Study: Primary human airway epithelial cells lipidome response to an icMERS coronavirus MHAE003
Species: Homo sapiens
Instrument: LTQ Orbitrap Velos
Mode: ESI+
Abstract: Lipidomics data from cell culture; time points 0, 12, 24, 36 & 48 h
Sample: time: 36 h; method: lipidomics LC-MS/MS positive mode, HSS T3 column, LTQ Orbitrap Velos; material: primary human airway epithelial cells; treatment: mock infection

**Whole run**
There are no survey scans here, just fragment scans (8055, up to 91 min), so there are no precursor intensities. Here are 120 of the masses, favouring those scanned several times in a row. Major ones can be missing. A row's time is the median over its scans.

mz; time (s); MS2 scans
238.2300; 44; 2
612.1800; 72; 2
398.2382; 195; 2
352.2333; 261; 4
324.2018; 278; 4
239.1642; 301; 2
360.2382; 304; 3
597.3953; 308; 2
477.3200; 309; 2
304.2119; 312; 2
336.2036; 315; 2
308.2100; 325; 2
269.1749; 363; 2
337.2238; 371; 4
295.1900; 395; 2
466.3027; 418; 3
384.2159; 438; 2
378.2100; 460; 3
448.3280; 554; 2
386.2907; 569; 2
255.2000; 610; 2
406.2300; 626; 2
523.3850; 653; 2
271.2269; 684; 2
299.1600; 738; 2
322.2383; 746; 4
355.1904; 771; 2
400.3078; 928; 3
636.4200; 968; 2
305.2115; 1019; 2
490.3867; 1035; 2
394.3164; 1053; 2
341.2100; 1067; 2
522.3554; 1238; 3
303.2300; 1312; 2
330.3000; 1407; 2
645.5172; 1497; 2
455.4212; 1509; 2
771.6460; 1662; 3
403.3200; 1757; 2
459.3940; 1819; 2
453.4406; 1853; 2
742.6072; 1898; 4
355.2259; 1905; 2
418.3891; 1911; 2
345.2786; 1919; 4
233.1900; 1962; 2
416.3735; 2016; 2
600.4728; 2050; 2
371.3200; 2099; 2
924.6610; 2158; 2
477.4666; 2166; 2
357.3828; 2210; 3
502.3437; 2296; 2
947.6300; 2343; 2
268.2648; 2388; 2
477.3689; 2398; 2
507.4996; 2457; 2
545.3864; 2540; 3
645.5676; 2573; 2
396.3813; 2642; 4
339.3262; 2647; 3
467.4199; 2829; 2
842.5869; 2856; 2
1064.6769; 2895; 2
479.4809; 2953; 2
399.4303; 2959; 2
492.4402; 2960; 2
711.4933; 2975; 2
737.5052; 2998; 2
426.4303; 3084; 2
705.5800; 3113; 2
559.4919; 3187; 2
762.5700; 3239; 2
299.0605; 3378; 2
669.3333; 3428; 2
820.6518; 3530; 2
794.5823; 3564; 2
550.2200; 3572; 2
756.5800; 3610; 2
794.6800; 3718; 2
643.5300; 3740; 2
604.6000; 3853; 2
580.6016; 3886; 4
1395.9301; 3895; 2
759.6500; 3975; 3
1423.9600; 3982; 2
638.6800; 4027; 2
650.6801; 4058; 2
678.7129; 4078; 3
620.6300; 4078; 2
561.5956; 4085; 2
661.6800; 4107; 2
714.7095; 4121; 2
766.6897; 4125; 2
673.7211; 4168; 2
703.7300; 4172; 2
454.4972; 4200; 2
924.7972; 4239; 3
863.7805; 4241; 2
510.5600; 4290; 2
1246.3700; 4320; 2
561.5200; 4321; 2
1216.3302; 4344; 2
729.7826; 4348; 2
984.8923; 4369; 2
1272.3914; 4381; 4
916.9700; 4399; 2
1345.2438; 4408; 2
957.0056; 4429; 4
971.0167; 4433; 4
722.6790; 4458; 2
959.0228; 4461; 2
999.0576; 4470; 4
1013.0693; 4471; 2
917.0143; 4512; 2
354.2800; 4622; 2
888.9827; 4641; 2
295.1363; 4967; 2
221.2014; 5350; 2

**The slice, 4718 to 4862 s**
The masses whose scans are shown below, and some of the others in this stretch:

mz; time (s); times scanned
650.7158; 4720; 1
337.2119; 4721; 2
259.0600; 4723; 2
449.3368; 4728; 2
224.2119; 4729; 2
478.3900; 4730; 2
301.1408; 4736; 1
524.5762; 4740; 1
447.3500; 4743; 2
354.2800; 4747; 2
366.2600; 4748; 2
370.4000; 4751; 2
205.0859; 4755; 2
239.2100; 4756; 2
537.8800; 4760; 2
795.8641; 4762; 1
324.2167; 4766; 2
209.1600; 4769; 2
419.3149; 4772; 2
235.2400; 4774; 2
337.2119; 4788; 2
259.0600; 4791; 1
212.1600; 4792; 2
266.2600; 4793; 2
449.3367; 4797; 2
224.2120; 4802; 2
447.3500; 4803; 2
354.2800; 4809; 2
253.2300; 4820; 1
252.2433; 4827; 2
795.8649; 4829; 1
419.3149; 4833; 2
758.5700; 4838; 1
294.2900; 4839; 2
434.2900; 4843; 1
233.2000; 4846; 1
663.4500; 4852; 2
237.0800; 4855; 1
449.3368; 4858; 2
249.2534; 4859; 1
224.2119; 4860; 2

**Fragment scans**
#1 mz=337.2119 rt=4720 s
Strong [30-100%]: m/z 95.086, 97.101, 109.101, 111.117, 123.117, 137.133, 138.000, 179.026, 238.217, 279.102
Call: Low-mass fragments fit 137.133 C10H17+, 123.117 C9H15+, 111.117 C8H15+, 109.101 C8H13+, 97.101 C7H13+, 95.086 C7H11+. No formula scored well. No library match.

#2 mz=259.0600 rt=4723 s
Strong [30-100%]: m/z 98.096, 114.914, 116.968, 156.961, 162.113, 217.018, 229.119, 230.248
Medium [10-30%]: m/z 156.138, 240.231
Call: Low-mass fragments fit 98.096 C6H12N+. No formula scored well. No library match.

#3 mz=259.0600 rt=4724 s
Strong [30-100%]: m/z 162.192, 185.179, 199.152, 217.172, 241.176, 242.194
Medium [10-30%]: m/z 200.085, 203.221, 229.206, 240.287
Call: No formula scored well. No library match.

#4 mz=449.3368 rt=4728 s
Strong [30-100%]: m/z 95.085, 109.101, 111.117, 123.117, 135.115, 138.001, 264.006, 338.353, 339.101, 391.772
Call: Best ion formula, uncertain: C26H45N2O4+.

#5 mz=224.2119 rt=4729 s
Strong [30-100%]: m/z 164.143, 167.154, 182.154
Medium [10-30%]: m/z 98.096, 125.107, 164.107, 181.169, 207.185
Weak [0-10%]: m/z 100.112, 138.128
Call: Ion C13H26N3+, likely [M+H]+ of C13H25N3; structure open. (p = 0.87).
Possible structures for C13H25N3 [M+H]+ (probability): CC(C)C1N2CC3(C)CN1CC(C)(C2)C3N: 0.11; none of these: 0.89
Annotated peaks: 98.096 = C6H12N+ (loss of C7H14N2); 100.112 = C6H14N+ (loss of C7H12N2); 125.107 = C7H13N2+ (loss of C6H13N); 138.128 = C9H16N+ (loss of C4H10N2); 164.143 = C11H18N+ (loss of C2H8N2); 167.154 = C10H19N2+ (loss of C3H7N); 181.169 = C11H21N2+ (loss of C2H5N); 207.185 = C13H23N2+ (loss of NH3)

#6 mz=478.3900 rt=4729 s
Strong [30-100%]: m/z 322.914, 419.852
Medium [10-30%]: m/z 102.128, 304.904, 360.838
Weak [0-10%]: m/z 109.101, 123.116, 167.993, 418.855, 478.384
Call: Low-mass fragments fit 123.116 C9H15+, 109.101 C8H13+, 102.128 C6H16N+. No formula scored well. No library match.

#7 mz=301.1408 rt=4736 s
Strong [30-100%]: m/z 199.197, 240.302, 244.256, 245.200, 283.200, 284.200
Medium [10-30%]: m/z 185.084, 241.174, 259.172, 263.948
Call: No formula scored well. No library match.

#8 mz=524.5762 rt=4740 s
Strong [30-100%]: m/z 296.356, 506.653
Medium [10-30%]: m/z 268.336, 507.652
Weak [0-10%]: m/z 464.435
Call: Best ion formula, uncertain: C35H74NO+.

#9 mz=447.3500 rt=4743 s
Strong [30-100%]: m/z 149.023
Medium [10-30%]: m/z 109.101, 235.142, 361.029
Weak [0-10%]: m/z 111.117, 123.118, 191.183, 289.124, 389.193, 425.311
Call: Low-mass fragments fit 123.118 C9H15+, 111.117 C8H15+, 109.101 C8H13+. Ranked ion formulas (unconfirmed): C25H51O4S+ 0.11. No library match.

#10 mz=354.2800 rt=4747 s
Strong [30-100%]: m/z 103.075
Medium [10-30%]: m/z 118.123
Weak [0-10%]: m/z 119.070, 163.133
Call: Low-mass fragments fit 163.133 C8H19O3+, 119.070 C5H11O3+, 118.123 C6H16NO+. No formula scored well. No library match.

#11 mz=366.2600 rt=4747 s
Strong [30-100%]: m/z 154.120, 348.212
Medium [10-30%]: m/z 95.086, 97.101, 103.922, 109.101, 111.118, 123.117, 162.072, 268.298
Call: Low-mass fragments fit 123.117 C9H15+, 111.118 C8H15+, 109.101 C8H13+, 97.101 C7H13+, 95.086 C7H11+. No formula scored well. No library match.

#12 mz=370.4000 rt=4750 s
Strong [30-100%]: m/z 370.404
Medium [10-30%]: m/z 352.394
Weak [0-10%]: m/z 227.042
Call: Best ion formula, uncertain: C24H52NO+. (p = 0.78).
Annotated peaks: 352.394 = C24H50N+ (loss of H2O); 370.404 = precursor

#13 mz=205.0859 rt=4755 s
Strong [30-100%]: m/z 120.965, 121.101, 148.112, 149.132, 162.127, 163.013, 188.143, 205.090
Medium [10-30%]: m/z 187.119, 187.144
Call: No formula scored well. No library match.

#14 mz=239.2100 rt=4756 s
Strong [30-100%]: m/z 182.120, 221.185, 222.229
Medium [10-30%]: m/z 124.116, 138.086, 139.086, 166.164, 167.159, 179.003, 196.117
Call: The ion is C14H27N2O+. A better scan would help confirm this. Much of the strong signal is not assigned to this ion.

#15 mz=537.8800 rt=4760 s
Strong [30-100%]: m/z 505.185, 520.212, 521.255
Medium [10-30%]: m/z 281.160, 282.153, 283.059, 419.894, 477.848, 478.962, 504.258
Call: Reads as inorganic or metal-containing ion. A better scan would help confirm this. (p = 0.78)

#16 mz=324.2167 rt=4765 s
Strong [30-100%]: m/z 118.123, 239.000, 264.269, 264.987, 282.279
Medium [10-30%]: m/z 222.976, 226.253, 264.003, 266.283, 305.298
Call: Low-mass fragments fit 118.123 C6H16NO+. No formula scored well. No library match.

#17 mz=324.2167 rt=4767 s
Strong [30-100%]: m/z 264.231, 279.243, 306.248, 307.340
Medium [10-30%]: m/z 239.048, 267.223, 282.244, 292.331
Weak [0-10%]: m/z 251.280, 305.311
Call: Best ion formula, uncertain: C18H30NO4+.

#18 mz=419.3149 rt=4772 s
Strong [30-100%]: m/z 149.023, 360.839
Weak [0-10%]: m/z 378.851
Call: Ion C26H43O4+, likely [M+H]+ of C26H42O4; structure open. Much of the strong signal is not assigned to this ion.

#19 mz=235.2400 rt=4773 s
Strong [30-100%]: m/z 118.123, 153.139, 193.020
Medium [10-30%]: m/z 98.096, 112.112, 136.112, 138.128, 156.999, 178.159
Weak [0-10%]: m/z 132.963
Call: The ion at 118.123 would be the monomer if this is a proton-bound dimer. No formula scored well. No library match.

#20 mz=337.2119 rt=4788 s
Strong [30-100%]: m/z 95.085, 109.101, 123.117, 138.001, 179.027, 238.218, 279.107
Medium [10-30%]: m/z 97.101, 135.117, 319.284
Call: Low-mass fragments fit 135.117 C10H15+, 123.117 C9H15+, 109.101 C8H13+, 97.101 C7H13+, 95.085 C7H11+. No formula scored well. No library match.

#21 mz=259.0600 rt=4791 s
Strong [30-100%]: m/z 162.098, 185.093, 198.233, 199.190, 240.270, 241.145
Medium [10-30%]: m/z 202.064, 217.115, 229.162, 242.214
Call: No formula scored well. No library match.

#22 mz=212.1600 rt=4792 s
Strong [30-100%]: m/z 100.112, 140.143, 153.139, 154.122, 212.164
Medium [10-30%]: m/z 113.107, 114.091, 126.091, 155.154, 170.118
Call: No formula scored well. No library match.

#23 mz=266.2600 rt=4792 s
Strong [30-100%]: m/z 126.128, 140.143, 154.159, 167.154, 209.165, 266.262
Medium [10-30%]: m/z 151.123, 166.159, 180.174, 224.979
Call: Low-mass fragments fit 167.154 C10H19N2+, 166.159 C11H20N+, 154.159 C10H20N+, 151.123 C9H15N2+, 140.143 C9H18N+, 126.128 C8H16N+. No formula scored well. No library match.

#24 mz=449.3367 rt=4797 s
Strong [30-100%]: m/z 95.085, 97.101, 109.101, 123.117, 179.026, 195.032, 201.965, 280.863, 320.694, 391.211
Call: Best ion formula, uncertain: C26H45N2O4+. A better scan would help confirm this.

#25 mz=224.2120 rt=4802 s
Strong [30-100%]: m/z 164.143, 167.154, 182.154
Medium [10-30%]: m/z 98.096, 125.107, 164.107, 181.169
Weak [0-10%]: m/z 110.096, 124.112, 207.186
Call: Ion C13H26N3+, likely [M+H]+ of C13H25N3; structure open. (p = 0.87).
Possible structures for C13H25N3 [M+H]+ (probability): CC(C)C1N2CC3(C)CN1CC(C)(C2)C3N: 0.11; none of these: 0.89
Annotated peaks: 98.096 = C6H12N+ (loss of C7H14N2); 110.096 = C7H12N+ (loss of C6H14N2); 124.112 = C8H14N+ (loss of C5H12N2); 125.107 = C7H13N2+ (loss of C6H13N); 164.143 = C11H18N+ (loss of C2H8N2); 167.154 = C10H19N2+ (loss of C3H7N); 181.169 = C11H21N2+ (loss of C2H5N); 207.186 = C13H23N2+ (loss of NH3)

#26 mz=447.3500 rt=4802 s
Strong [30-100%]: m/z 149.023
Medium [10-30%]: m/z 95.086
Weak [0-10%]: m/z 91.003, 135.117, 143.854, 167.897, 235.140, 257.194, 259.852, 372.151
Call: Low-mass fragments fit 135.117 C10H15+, 95.086 C7H11+. Ranked ion formulas (unconfirmed): C25H51O4S+ 0.11. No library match.

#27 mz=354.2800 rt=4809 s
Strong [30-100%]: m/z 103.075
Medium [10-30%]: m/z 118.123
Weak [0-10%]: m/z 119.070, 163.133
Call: Low-mass fragments fit 163.133 C8H19O3+, 119.070 C5H11O3+, 118.123 C6H16NO+. No formula scored well. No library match.

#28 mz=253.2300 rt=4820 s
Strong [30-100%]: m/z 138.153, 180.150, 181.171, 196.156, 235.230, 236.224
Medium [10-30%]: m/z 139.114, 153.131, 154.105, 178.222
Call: No formula scored well. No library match.

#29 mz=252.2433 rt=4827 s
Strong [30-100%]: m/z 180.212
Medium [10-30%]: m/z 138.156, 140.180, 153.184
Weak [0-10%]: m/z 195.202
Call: The ion is C15H30N3+. A better scan would help confirm this. Much of the strong signal is not assigned to this ion.

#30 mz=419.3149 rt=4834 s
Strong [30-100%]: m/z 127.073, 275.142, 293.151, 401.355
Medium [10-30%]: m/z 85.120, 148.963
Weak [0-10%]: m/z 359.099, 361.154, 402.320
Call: Best ion formula, uncertain: C26H43O4+. A better scan would help confirm this. Much of the strong signal is not assigned to this ion.

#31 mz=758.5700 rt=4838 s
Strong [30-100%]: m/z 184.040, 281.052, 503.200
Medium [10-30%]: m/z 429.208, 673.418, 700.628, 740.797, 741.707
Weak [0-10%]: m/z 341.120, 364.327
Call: Best ion formula, uncertain: C42H81NO8P+.

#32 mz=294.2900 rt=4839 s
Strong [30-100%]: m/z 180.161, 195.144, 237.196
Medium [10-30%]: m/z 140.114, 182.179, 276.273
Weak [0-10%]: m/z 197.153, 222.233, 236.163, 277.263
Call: Ion C18H36N3+, likely [M+H]+ of C18H35N3; structure open. A better scan would help confirm this. (p = 0.81).
Annotated peaks: 277.263 = C18H33N2+ (loss of NH3)

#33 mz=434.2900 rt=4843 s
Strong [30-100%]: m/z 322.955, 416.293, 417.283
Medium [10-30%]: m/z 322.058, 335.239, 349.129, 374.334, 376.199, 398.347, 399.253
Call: Best ion formula, uncertain: C25H40NO5+. Much of the strong signal is not assigned to this ion.

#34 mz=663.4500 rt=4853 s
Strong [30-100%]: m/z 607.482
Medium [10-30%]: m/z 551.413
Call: The ion is C42H64O4P+. A better scan would help confirm this. Much of the strong signal is not assigned to this ion.

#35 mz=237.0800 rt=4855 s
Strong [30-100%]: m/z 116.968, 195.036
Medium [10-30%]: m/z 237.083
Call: Reads as inorganic or metal-containing ion. (p = 0.93)

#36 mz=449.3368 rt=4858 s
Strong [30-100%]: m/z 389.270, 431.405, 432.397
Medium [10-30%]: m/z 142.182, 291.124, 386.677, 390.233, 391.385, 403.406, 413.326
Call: Best ion formula, uncertain: C26H45N2O4+. A better scan would help confirm this. Much of the strong signal is not assigned to this ion.

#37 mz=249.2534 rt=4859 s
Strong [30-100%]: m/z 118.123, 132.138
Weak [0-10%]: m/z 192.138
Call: Low-mass fragments fit 132.138 C7H18NO+, 118.123 C6H16NO+. No formula scored well. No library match.

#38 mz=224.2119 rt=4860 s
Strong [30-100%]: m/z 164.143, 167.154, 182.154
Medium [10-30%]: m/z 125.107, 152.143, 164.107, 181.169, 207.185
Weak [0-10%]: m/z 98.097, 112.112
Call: Ion C13H26N3+, likely [M+H]+ of C13H25N3; structure open. (p = 0.87).
Possible structures for C13H25N3 [M+H]+ (probability): CC(C)C1N2CC3(C)CN1CC(C)(C2)C3N: 0.11; none of these: 0.89
Annotated peaks: 98.097 = C6H12N+ (loss of C7H14N2); 112.112 = C7H14N+ (loss of C6H12N2); 125.107 = C7H13N2+ (loss of C6H13N); 152.143 = C10H18N+ (loss of C3H8N2); 164.143 = C11H18N+ (loss of C2H8N2); 167.154 = C10H19N2+ (loss of C3H7N); 181.169 = C11H21N2+ (loss of C2H5N); 207.185 = C13H23N2+ (loss of NH3)

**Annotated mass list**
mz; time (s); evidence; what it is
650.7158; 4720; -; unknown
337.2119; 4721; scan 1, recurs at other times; unknown (perhaps background, or a peak's tail)
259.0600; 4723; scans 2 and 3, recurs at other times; unknown (perhaps background, or a peak's tail)
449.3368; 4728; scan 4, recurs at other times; tentatively C26H45N2O4+ (perhaps background, or a peak's tail)
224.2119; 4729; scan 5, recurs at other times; probably C13H25N3 [M+H]+ (perhaps background, or a peak's tail)
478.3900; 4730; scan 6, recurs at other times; unknown (perhaps background, or a peak's tail)
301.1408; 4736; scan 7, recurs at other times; unknown (perhaps background, or a peak's tail)
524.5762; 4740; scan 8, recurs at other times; tentatively C35H74NO+ (perhaps background, or a peak's tail)
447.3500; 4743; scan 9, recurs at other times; unknown (perhaps background, or a peak's tail)
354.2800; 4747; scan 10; unknown
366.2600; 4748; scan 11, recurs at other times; unknown (perhaps background, or a peak's tail)
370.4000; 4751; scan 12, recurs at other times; tentatively C24H52NO+ (perhaps background, or a peak's tail)
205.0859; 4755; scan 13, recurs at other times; unknown (perhaps background, or a peak's tail)
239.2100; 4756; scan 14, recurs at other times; probably C14H27N2O+ (the spectrum may be mixed) (perhaps background, or a peak's tail)
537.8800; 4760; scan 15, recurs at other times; probably an inorganic or metal-containing ion (perhaps background, or a peak's tail)
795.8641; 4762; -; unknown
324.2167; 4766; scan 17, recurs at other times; tentatively C18H30NO4+ (perhaps background, or a peak's tail)
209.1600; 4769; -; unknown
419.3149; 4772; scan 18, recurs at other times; probably C26H42O4 [M+H]+ (the spectrum may be mixed) (perhaps background, or a peak's tail)
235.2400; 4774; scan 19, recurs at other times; unknown (perhaps background, or a peak's tail)
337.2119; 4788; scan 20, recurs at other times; unknown (perhaps background, or a peak's tail)
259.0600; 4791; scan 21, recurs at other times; unknown (perhaps background, or a peak's tail)
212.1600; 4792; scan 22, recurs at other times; unknown (perhaps background, or a peak's tail)
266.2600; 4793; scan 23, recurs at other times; unknown (perhaps background, or a peak's tail)
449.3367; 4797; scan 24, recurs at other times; tentatively C26H45N2O4+ (perhaps background, or a peak's tail)
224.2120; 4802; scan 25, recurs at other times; probably C13H25N3 [M+H]+ (perhaps background, or a peak's tail)
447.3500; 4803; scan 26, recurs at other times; unknown (perhaps background, or a peak's tail)
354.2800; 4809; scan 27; unknown
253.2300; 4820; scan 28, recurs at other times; unknown (perhaps background, or a peak's tail)
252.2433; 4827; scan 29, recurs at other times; probably C15H30N3+ (the spectrum may be mixed) (perhaps background, or a peak's tail)
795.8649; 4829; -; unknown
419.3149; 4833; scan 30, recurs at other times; tentatively C26H43O4+ (the spectrum may be mixed) (perhaps background, or a peak's tail)
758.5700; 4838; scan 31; tentatively C42H81NO8P+
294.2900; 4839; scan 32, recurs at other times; probably C18H35N3 [M+H]+ (perhaps background, or a peak's tail)
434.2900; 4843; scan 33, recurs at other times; tentatively C25H40NO5+ (the spectrum may be mixed) (perhaps background, or a peak's tail)
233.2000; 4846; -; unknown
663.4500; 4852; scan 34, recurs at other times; probably C42H64O4P+ (the spectrum may be mixed) (perhaps background, or a peak's tail)
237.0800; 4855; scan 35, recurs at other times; probably an inorganic or metal-containing ion (perhaps background, or a peak's tail)
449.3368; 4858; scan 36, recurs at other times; tentatively C26H45N2O4+ (the spectrum may be mixed) (perhaps background, or a peak's tail)
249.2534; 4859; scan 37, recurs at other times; unknown (perhaps background, or a peak's tail)
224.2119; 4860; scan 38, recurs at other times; probably C13H25N3 [M+H]+ (perhaps background, or a peak's tail)